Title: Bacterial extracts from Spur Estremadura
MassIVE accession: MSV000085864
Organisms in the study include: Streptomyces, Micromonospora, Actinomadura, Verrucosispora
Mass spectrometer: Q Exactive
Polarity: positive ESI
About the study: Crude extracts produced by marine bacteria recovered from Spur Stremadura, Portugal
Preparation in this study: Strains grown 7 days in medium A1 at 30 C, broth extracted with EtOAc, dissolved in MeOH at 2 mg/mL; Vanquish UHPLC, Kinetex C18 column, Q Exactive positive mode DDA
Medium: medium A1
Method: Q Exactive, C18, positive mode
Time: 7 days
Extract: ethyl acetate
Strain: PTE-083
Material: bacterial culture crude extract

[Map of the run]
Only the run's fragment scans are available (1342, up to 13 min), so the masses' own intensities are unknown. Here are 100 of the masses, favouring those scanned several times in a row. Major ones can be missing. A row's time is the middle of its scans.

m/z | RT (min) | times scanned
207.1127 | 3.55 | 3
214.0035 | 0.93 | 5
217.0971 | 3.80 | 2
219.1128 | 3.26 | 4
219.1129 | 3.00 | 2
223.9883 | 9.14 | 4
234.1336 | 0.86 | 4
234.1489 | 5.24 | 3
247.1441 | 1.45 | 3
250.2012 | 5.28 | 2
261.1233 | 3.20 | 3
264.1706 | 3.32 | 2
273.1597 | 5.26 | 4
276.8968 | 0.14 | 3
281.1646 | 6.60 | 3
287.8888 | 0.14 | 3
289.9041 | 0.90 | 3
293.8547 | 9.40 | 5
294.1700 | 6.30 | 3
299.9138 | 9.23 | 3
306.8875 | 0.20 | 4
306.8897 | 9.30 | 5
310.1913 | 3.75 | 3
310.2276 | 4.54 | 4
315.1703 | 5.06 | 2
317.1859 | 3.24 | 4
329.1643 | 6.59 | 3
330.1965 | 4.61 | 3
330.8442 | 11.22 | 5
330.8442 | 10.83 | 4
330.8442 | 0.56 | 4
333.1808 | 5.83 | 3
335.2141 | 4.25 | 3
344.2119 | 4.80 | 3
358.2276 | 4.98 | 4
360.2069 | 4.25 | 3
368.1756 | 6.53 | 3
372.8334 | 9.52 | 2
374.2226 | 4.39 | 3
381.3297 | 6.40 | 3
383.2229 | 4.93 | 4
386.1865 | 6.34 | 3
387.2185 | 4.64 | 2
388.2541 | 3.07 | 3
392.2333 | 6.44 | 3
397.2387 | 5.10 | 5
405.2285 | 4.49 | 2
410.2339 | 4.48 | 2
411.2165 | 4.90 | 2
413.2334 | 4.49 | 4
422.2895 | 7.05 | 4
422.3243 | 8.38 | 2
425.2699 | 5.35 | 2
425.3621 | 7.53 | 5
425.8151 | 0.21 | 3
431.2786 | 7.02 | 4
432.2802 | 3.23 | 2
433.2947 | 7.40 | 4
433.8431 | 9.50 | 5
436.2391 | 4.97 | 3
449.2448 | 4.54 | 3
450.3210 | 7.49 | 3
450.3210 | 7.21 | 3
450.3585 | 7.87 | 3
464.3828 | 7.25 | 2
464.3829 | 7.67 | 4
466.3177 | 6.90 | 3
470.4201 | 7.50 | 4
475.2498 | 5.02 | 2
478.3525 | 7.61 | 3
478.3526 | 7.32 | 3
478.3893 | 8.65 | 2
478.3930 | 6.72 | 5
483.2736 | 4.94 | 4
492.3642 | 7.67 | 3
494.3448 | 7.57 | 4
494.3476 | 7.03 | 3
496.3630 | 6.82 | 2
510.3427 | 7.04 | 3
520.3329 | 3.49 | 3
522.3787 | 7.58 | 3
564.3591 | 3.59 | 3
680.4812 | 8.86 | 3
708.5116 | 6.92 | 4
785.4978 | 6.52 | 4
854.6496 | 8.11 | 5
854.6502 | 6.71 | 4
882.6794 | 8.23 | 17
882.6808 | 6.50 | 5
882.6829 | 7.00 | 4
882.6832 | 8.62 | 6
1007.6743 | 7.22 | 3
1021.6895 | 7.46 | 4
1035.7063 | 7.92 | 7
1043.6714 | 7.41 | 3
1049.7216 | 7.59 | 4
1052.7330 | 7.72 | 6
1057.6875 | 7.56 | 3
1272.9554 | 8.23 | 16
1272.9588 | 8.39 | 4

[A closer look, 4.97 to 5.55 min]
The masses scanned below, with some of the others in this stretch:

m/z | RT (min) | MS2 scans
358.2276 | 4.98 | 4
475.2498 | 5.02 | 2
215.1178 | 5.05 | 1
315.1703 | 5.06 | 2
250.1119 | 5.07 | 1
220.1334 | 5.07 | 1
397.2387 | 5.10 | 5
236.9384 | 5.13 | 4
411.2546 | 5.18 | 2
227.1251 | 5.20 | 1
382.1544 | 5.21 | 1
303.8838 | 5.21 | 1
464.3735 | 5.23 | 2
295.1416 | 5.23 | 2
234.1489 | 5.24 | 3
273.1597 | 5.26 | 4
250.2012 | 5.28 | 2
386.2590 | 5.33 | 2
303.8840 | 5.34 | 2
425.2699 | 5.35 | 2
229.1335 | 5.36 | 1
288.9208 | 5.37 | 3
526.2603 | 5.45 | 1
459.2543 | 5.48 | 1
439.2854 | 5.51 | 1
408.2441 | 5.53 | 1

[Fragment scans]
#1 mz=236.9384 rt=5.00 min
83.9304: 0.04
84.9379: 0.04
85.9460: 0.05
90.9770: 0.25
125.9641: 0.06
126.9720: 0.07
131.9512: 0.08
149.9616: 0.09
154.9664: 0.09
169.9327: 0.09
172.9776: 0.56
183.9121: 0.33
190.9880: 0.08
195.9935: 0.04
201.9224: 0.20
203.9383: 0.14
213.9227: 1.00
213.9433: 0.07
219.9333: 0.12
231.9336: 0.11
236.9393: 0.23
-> Likely inorganic or metal-containing ion.

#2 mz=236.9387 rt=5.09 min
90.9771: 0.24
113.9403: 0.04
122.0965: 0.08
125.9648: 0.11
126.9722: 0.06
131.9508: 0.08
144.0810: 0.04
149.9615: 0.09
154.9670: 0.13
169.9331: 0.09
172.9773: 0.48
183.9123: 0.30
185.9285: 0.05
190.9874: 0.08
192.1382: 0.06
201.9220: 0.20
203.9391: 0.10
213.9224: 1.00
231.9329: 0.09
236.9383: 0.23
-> Likely inorganic or metal-containing ion.

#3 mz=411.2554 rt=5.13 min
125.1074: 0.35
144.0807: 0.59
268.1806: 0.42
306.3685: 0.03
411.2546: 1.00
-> Low-mass fragments fit 144.0807 C10H10N+, 125.1074 C7H13N2+. Formula: undetermined. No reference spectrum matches.

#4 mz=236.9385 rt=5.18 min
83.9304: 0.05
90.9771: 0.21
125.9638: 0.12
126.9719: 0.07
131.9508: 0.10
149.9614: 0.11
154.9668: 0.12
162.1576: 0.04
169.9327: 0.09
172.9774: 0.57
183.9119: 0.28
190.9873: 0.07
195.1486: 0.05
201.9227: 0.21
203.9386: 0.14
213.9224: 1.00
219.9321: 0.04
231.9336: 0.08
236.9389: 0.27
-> Likely inorganic or metal-containing ion.

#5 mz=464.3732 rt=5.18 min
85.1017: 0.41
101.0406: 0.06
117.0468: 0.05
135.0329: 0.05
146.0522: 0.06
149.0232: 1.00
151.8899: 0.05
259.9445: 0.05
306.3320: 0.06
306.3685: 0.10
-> Likely formula C28H46O4 ([M+NH4]+, ion C28H50NO4+).
Peak assignments:
m/z 85.1017 C6H13+
m/z 149.0232 C8H5O3+

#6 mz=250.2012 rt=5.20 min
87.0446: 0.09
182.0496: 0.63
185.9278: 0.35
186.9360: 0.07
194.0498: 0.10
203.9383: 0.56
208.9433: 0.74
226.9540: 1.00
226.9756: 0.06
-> Likely inorganic or metal-containing ion.

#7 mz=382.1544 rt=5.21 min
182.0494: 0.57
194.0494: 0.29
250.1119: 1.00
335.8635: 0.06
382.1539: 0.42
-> Likely CSc1nc(NCC=C(C)C)c2ncn(C3OC(CO)C(O)C3O)c2n1 (C16H23N5O4S, [M+H]+).
Peak assignments:
m/z 182.0494 C6H8N5S+
m/z 194.0494 C7H8N5S+
m/z 250.1119 C11H16N5S+ (piece *n1cnc2c(NCC=C(C)C)nc(SC)nc21)
m/z 382.1539 C16H24N5O4S+ (precursor)
Candidates for C16H23N5O4S [M+H]+, with the chance of each:
CSc1nc(NCC=C(C)C)c2ncn(C3OC(CO)C(O)C3O)c2n1 0.77
not listed 0.23

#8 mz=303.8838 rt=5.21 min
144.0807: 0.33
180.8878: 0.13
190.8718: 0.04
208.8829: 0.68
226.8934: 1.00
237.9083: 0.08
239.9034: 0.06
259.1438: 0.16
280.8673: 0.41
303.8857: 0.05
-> Likely inorganic or metal-containing ion.

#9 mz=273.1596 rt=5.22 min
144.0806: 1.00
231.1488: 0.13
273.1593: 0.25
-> Likely formula C16H20N2O2 ([M+H]+, ion C16H21N2O2+).
Peak assignments:
m/z 144.0806 C10H10N+
m/z 231.1488 C14H19N2O+ (loss of C2H2O)
m/z 273.1593 C16H21N2O2+ (precursor)

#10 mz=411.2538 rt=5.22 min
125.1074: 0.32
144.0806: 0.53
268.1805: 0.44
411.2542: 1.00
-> Low-mass fragments fit 144.0806 C10H10N+, 125.1074 C7H13N2+. Ranked ion formulas (unconfirmed): C27H31N4+, score 0.29. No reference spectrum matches.

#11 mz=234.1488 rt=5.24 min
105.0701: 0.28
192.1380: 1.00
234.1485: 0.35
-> The ion is C14H20NO2+.
Peak assignments:
m/z 105.0701 C8H9+
m/z 192.1380 C12H18NO+ (loss of C2H2O)
m/z 234.1485 C14H20NO2+ (precursor)

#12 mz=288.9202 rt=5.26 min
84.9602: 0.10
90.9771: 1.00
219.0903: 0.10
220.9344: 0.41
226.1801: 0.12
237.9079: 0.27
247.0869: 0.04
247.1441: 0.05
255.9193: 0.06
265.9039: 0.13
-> Likely inorganic or metal-containing ion.

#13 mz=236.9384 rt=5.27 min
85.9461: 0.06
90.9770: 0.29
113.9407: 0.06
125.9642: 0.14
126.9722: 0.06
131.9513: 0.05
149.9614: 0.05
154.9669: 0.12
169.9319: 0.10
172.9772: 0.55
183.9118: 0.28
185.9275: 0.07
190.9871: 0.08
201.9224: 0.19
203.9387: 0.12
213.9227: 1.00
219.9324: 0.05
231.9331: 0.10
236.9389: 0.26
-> Likely inorganic or metal-containing ion.

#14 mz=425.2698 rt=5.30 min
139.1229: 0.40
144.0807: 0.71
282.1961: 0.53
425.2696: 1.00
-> The ion is C28H33N4+. Likely class: Indoles and derivatives.
Peak assignments:
m/z 139.1229 C8H15N2+
m/z 144.0807 C10H10N+
m/z 282.1961 C18H24N3+
m/z 425.2696 C28H33N4+ (precursor)
Candidates for C28H33N4 [M]+, with the chance of each:
CCCc1n(CCc2c[nH]c3ccccc23)c(C)c(C)[n+]1CCc1c[nH]c2ccccc12 0.20
not listed 0.80

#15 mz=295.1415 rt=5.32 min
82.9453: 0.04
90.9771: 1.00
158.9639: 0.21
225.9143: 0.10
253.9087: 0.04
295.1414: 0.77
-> Elutes with scan 9, and together they fit one molecule, C16H20N2O2, as [M+H]+ there and [M+Na]+ here. The ion is then C16H20N2NaO2+.

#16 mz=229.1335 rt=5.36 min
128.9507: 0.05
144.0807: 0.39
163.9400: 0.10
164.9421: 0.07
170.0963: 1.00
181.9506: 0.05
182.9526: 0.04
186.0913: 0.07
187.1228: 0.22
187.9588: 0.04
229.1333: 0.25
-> [M+H]+ of C14H16N2O; a weak lead is CC(=O)N1CCc2c([nH]c3ccccc23)C1C or something close to it.
Peak assignments:
m/z 144.0807 C10H10N+ (loss of C4H7NO)
m/z 170.0963 C12H12N+ (loss of C2H5NO)
m/z 186.0913 C12H12NO+ (loss of C2H5N)
m/z 187.1228 C12H15N2+ (loss of C2H2O)
m/z 229.1333 C14H17N2O+ (precursor)
Candidates for C14H16N2O [M+H]+, with the chance of each:
CC(=O)N1CCc2c([nH]c3ccccc23)C1C 0.15
not listed 0.85

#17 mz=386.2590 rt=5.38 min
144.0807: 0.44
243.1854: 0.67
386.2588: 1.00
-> Ion formula probably C26H32N3+.
Peak assignments:
m/z 144.0807 C10H10N+
m/z 243.1854 C16H23N2+
m/z 386.2588 C26H32N3+ (precursor)

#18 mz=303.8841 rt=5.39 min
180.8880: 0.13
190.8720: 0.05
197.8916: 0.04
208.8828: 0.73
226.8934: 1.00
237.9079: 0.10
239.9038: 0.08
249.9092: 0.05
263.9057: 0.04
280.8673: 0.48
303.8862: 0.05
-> Likely inorganic or metal-containing ion.

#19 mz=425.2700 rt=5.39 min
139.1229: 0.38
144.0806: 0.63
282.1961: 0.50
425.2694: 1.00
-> The ion is C28H33N4+.
Peak assignments:
m/z 139.1229 C8H15N2+
m/z 144.0806 C10H10N+
m/z 282.1961 C18H24N3+
m/z 425.2694 C28H33N4+ (precursor)
Candidates for C28H33N4 [M]+, with the chance of each:
CCCc1n(CCc2c[nH]c3ccccc23)c(C)c(C)[n+]1CCc1c[nH]c2ccccc12 0.20
not listed 0.80

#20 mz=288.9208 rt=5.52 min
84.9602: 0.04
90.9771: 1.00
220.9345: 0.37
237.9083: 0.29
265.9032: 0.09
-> Likely inorganic or metal-containing ion.

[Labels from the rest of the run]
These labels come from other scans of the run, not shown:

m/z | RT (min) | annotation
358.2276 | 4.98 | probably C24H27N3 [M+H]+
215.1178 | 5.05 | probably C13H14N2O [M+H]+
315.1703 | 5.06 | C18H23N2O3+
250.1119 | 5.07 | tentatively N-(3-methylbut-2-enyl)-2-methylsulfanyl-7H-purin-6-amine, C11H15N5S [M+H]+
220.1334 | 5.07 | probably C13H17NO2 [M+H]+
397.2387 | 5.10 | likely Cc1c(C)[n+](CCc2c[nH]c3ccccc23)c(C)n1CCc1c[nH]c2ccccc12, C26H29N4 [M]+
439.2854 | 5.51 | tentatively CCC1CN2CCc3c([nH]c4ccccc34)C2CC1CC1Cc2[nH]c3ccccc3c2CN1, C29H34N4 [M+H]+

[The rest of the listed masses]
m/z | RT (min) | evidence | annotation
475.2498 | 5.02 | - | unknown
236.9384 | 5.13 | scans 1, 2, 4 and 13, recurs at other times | probably an inorganic or metal-containing ion (perhaps background, or a peak's tail)
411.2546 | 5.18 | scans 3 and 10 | unknown
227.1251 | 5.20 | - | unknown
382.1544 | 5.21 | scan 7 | likely CSc1nc(NCC=C(C)C)c2ncn(C3OC(CO)C(O)C3O)c2n1, C16H23N5O4S [M+H]+
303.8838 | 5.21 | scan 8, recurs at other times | probably an inorganic or metal-containing ion (perhaps background, or a peak's tail)
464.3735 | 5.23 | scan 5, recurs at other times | probably C28H46O4 [M+NH4]+ (perhaps background, or a peak's tail)
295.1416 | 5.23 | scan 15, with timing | probably [M+Na]+ of the molecule that gives 273.1597 (C16H20N2O2)
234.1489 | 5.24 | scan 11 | C14H20NO2+
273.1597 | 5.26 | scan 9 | probably C16H20N2O2 [M+H]+
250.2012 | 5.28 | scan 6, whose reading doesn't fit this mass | unknown
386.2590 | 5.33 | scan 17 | tentatively C26H32N3+
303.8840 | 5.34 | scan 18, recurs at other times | probably an inorganic or metal-containing ion (perhaps background, or a peak's tail)
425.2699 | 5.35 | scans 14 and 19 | C28H33N4+
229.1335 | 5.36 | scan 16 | tentatively CC(=O)N1CCc2c([nH]c3ccccc23)C1C or an isomer, C14H16N2O [M+H]+
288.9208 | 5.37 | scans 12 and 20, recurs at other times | probably an inorganic or metal-containing ion (perhaps background, or a peak's tail)
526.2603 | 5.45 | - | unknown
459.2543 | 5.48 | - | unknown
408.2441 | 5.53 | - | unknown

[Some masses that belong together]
- At 5.26 min, 2 masses probably come from one molecule, C16H20N2O2: 273.1597 [M+H]+ and 295.1416 [M+Na]+.